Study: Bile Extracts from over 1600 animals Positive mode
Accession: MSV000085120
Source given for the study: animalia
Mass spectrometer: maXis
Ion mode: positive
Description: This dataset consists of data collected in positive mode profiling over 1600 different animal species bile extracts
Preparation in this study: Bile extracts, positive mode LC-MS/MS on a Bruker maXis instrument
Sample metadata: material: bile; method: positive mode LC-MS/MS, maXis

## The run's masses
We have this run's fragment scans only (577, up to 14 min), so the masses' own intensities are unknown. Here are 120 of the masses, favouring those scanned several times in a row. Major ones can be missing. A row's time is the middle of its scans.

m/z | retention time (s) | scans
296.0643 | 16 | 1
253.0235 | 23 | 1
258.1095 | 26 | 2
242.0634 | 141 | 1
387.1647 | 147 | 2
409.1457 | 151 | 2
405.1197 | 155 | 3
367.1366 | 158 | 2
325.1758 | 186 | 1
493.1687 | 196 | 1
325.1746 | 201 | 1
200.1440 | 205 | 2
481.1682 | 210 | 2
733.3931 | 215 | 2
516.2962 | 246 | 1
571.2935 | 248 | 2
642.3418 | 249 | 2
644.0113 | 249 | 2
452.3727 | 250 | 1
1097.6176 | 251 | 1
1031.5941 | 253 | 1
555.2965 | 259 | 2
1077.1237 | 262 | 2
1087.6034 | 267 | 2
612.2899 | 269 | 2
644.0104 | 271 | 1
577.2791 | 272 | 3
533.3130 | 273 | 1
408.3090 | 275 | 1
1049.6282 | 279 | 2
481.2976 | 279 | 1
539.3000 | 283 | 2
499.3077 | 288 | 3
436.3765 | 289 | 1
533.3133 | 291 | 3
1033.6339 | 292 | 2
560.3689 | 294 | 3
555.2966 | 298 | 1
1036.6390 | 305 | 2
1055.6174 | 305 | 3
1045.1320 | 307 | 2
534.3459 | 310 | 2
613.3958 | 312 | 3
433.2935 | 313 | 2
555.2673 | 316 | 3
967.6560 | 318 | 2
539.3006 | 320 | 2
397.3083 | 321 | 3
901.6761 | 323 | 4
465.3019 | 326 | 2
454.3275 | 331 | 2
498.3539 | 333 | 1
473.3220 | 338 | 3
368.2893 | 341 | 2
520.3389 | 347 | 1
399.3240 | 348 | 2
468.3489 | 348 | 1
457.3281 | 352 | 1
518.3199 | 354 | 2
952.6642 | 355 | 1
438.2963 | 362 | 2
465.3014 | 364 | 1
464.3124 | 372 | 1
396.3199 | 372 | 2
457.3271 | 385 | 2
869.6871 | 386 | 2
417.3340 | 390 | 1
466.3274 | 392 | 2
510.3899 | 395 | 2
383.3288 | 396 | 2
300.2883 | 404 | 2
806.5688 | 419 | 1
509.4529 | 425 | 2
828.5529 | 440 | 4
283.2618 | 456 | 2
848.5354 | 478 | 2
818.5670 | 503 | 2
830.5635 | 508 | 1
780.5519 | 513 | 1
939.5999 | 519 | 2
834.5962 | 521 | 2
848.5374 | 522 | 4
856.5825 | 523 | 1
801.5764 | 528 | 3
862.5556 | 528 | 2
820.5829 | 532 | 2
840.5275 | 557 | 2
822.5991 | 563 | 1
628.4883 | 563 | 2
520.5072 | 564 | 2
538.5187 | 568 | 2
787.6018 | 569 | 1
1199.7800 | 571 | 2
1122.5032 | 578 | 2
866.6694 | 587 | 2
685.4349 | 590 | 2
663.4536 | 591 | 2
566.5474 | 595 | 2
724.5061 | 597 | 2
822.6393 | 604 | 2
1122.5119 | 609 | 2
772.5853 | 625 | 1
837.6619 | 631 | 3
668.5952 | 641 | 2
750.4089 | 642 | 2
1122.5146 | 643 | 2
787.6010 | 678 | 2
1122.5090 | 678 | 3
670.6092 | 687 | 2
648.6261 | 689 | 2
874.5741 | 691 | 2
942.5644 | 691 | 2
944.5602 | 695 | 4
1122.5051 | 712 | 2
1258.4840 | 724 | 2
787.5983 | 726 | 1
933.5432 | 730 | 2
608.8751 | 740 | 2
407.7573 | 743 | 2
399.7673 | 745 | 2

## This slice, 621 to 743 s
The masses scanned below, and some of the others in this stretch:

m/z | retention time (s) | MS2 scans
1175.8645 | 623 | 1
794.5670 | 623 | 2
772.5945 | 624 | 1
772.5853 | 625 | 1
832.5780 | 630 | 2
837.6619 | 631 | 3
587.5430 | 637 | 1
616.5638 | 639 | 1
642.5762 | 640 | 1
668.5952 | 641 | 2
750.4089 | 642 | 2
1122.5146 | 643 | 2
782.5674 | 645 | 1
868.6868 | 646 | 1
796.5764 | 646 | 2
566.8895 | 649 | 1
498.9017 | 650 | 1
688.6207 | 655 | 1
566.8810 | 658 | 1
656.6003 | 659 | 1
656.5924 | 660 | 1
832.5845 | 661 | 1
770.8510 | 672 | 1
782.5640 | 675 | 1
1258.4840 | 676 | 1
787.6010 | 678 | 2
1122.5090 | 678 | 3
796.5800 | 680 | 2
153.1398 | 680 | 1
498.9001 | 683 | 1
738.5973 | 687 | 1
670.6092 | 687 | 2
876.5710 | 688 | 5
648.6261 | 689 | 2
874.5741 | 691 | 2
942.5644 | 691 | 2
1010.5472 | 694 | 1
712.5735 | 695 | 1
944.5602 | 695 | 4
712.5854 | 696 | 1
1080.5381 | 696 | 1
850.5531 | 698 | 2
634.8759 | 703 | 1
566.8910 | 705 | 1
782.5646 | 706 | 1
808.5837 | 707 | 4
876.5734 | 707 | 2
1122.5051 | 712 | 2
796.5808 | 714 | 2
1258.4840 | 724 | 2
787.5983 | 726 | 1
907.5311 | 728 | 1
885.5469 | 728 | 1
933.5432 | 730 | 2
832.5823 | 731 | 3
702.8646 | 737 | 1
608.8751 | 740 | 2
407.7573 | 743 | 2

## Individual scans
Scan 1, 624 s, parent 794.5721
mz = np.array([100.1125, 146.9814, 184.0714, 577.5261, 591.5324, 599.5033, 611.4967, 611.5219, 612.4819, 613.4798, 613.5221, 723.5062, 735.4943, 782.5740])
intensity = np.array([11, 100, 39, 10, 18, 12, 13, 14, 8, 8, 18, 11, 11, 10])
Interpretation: Ion formula probably C45H81NO8P+. A better scan would help confirm this.
Peaks: 735.4943: C42H72O8P+ (C3H9N lost) | 723.5062: C45H72O5P+ | 599.5033: C39H67O4+ | 591.5324: C38H71O4+ | 100.1125: C6H14N+

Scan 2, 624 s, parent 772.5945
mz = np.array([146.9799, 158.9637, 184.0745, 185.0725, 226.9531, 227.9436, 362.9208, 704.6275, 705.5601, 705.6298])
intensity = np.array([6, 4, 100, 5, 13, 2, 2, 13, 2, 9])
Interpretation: Tentatively the lipid SM 37:4;O3 (C42H79N2O7P, [M+NH4]+).

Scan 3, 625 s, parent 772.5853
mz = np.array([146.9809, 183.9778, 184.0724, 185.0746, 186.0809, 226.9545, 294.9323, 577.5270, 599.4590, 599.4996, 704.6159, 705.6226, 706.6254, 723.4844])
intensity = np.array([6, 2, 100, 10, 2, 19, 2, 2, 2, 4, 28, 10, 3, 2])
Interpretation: Ion C43H83NO8P+, likely [M+H]+ of C43H82NO8P; structure open.
Peaks: 184.0724: C5H15NO4P+

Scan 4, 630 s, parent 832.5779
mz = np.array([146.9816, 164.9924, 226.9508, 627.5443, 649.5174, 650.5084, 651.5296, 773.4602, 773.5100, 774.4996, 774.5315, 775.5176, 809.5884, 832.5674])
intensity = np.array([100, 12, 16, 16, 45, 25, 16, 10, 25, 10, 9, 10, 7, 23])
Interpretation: Tentatively the lipid PC 38:4 (C46H84NO8P, [M+Na]+).
Peaks: 774.4996: C42H74NNaO8P+ (C4H10 lost) | 773.5100: C43H75NaO8P+ (C3H9N lost) | 164.9924: C2H7NaO5P+

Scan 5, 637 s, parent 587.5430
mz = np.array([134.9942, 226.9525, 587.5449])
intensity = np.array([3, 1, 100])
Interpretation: Likely inorganic or metal-containing ion. A better scan would help confirm this.

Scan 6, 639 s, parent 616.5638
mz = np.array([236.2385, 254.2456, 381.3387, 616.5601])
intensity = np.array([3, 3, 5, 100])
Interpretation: Ion formula probably C40H74NO3+.
Peaks: 616.5601: C40H74NO3+ precursor | 254.2456: C16H32NO+ | 236.2385: C16H30N+

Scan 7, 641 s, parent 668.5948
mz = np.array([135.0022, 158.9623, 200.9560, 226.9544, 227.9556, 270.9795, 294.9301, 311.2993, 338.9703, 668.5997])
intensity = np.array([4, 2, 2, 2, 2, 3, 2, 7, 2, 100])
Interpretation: Ion formula probably C44H78NO3+. A better scan would help confirm this.

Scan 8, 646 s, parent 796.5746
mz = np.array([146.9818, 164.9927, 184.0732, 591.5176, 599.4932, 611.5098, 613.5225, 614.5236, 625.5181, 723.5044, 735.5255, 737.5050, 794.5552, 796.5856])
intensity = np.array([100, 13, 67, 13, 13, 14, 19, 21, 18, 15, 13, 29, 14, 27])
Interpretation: Ion formula probably C45H81NO8P+. The selected precursor is its M+2 isotope peak.

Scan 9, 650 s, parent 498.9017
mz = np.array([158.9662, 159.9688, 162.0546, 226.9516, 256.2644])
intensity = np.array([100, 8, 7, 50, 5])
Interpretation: Likely salt cluster ion. A better scan would help confirm this.

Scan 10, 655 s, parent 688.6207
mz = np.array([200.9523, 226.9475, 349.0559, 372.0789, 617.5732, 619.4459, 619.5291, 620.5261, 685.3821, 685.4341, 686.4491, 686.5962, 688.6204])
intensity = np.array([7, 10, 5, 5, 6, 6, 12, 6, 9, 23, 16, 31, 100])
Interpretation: Likely inorganic or metal-containing ion. A better scan would help confirm this.

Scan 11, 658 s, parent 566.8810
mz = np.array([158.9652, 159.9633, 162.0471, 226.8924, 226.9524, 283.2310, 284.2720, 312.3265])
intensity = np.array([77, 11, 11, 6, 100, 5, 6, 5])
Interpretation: Likely inorganic or metal-containing ion.

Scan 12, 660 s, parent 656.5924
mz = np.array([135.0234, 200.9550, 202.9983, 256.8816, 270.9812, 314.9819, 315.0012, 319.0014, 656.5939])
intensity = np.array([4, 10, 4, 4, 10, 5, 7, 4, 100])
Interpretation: Ion formula probably C41H79NNaO3+. Another ion of the same compound would help confirm this.

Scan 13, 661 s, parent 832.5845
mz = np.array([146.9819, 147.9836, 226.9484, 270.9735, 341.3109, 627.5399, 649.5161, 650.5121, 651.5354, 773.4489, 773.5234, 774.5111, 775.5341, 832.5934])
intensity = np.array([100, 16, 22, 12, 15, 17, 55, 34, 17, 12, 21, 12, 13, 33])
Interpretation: Ion formula probably C46H84NNaO8P+. A better scan would help confirm this.
Peaks: 774.5111: C43H76NaO8P+• | 627.5399: C36H77NaO4P+

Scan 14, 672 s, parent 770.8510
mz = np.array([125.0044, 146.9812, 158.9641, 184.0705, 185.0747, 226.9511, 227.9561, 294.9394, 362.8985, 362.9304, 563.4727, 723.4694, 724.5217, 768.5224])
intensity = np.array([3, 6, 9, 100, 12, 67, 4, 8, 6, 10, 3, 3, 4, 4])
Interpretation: Likely salt cluster ion. A better scan would help confirm this.

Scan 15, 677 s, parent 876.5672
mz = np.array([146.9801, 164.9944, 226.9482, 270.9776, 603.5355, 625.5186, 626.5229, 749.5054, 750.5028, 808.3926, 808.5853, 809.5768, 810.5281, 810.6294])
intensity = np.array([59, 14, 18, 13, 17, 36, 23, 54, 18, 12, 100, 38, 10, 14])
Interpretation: Ion formula probably C47H84NNaO10P+. Another ion of the same compound would help confirm this.

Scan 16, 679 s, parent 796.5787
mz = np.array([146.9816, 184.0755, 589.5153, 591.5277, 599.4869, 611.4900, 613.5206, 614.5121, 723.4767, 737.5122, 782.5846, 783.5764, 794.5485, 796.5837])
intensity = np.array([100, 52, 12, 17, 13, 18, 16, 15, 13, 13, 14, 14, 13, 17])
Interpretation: Ion formula probably C45H83NO8P+.
Peaks: 796.5837: C45H83NO8P+ precursor | 783.5764: C44H82NO8P+• | 737.5122: C42H74O8P+ (C3H9N lost) | 614.5121: C39H68NO4+ | 589.5153: C38H69O4+ | 184.0755: C12H10NO+

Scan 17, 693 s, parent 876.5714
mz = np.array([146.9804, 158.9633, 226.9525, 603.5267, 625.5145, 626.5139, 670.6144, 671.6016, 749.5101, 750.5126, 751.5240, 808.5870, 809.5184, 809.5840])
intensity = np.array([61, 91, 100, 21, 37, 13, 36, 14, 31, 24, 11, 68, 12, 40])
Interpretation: Ion formula probably C47H84NNaO10P+. Another ion of the same compound would help confirm this.

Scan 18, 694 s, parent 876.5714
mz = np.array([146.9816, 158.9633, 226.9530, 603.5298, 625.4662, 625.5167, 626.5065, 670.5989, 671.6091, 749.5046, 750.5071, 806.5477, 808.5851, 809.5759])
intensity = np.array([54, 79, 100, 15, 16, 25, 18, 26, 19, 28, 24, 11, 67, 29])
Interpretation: Ion formula probably C47H84NNaO10P+. Another ion of the same compound would help confirm this.
Peaks: 749.5046: C41H75NaO8P+

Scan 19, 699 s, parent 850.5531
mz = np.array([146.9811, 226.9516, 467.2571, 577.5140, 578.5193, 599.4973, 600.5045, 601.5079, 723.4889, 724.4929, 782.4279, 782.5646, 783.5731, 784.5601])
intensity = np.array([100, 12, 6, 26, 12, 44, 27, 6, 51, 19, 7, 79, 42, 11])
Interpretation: Ion formula probably C45H82NNaO10P+. Another ion of the same compound would help confirm this.
Peaks: 783.5731: C44H82NO8P+• | 723.4889: C39H73NaO8P+ | 600.5045: C33H72NNaO4P+

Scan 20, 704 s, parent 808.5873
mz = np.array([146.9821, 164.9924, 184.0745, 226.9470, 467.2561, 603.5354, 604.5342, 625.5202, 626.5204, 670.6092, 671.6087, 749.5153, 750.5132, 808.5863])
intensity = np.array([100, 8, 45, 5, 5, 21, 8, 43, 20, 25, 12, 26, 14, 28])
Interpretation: Ion formula C44H84NNaO8P+; adduct and structure open. Likely class: Glycerophospholipids.
Peaks: 808.5863: C44H84NNaO8P+ precursor | 750.5132: C41H76NaO8P+• | 671.6087: C41H84O4P+ | 670.6092: C42H81NNaO3+ | 626.5204: C35H74NNaO4P+ | 164.9924: C2H7NaO5P+

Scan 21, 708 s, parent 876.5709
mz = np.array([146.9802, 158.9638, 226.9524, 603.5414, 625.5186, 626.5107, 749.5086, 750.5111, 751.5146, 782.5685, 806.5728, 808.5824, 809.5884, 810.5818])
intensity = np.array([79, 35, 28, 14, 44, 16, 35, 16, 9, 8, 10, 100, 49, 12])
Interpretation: Ion formula probably C47H84NNaO10P+. Another ion of the same compound would help confirm this.

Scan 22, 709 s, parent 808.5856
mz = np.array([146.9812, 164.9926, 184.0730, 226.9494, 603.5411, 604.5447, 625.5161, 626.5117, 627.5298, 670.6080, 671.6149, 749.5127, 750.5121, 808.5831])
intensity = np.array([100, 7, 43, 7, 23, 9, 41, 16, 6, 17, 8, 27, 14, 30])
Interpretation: Ion formula C46H83NO8P+; adduct and structure open.

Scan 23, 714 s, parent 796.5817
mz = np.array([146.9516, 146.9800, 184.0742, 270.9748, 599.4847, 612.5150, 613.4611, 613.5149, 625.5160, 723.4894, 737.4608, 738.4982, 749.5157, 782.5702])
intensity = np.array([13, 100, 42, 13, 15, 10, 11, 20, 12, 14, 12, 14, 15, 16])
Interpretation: Ion formula probably C45H83NO8P+.

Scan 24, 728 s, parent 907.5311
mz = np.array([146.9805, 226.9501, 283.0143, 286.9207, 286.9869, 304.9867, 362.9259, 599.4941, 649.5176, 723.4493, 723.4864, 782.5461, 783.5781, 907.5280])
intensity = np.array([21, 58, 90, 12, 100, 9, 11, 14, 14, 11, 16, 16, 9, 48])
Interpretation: Ion C47H81NaO13P+, likely [M+Na]+ of C47H81O13P; structure open. Likely class: Glycerophospholipids.
Peaks: 907.5280: C47H81NaO13P+ precursor | 783.5781: C46H80NaO8+ | 304.9867: C4H11NaO12P+

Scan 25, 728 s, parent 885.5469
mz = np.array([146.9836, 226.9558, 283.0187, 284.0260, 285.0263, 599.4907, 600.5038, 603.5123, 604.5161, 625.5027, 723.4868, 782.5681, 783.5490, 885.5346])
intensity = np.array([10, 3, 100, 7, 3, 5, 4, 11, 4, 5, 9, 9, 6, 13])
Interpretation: Appears at about the same time as scan 24, and together they fit one molecule, C47H81O13P, as [M+Na]+ there and [M+H]+ here. Without that clue: Ion formula probably C45H83NaO13P+. Likely class: Glycerophospholipids.

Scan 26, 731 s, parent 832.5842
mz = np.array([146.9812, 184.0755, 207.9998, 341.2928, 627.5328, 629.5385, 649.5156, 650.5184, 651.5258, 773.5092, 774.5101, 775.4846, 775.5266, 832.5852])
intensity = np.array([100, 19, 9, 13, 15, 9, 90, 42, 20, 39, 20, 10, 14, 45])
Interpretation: Ion formula probably C46H84NNaO8P+. Likely class: Glycerophospholipids.
Peaks: 832.5852: C46H84NNaO8P+ precursor | 775.5266: C43H77NaO8P+ (C3H7N lost) | 774.5101: C43H76NaO8P+• | 773.5092: C43H75NaO8P+ (C3H9N lost) | 184.0755: C12H10NO+

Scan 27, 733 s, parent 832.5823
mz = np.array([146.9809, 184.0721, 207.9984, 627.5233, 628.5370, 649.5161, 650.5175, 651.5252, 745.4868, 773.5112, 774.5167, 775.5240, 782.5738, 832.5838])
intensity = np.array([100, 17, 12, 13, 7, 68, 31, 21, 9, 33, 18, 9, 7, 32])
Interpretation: Ion formula probably C46H84NNaO8P+. Likely class: Glycerophospholipids.
Peaks: 832.5838: C46H84NNaO8P+ precursor | 782.5738: C44H81NO8P+ (C2H3Na lost) | 775.5240: C43H77NaO8P+ (C3H7N lost) | 774.5167: C43H76NaO8P+• | 773.5112: C43H75NaO8P+ (C3H9N lost) | 207.9984: C3H8NNaO6P+

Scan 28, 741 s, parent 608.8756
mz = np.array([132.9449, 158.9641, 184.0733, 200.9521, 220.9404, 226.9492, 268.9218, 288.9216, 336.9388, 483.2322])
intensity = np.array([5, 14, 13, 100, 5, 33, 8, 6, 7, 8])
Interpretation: Likely inorganic or metal-containing ion.

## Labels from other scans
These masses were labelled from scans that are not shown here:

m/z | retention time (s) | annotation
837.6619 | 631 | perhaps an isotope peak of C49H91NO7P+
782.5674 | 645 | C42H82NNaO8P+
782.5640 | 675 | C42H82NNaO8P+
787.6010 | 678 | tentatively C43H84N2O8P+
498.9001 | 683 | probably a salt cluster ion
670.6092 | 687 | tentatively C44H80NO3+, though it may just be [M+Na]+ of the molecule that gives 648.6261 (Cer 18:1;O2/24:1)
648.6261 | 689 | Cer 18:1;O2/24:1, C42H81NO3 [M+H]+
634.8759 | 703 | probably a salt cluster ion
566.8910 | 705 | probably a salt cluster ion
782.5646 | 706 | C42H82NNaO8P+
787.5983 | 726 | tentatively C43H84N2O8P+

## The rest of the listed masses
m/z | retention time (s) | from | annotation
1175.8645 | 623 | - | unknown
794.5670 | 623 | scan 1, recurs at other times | tentatively C45H81NO8P+ (perhaps background, or a peak's tail)
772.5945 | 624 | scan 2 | tentatively SM 37:4;O3, C42H79N2O7P [M+NH4]+
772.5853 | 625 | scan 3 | probably C43H82NO8P [M+H]+
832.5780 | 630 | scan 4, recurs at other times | tentatively PC 38:4, C46H84NO8P [M+Na]+ (perhaps background, or a peak's tail)
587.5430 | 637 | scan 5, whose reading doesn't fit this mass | unknown
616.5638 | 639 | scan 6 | tentatively C40H74NO3+
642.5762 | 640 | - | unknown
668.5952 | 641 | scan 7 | tentatively C44H78NO3+
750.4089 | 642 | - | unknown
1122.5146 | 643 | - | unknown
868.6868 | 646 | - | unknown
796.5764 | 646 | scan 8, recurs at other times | perhaps an isotope peak of C45H81NO8P+ (perhaps background, or a peak's tail)
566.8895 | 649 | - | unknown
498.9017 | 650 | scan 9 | probably a salt cluster ion
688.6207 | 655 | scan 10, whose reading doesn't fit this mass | unknown
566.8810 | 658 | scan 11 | probably an inorganic or metal-containing ion
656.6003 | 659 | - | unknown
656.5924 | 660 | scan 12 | tentatively C41H79NNaO3+
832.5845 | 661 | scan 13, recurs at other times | tentatively C46H84NNaO8P+ (perhaps background, or a peak's tail)
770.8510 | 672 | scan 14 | probably a salt cluster ion
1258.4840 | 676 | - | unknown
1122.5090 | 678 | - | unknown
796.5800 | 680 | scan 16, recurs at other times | tentatively C45H83NO8P+ (perhaps background, or a peak's tail)
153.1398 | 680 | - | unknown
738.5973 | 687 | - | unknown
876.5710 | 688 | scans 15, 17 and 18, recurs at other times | tentatively C47H84NNaO10P+ (perhaps background, or a peak's tail)
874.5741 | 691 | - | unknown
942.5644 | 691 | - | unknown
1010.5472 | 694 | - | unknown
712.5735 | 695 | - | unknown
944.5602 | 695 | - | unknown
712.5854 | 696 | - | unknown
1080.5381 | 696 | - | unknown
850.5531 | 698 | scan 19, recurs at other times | tentatively C45H82NNaO10P+ (perhaps background, or a peak's tail)
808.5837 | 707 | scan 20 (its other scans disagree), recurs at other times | C44H84NNaO8P+ (perhaps background, or a peak's tail)
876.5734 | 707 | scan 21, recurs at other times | tentatively C47H84NNaO10P+ (perhaps background, or a peak's tail)
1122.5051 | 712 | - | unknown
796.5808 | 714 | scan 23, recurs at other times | tentatively C45H83NO8P+ (perhaps background, or a peak's tail)
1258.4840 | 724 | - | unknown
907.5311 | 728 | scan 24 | probably C47H81O13P [M+Na]+
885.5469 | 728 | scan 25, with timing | tentatively C45H83NaO13P+, though it may just be [M+H]+ of the molecule that gives 907.5311 (C47H81O13P)
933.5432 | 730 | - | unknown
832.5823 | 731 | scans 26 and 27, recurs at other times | tentatively C46H84NNaO8P+ (perhaps background, or a peak's tail)
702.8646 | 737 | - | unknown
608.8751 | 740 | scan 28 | probably an inorganic or metal-containing ion
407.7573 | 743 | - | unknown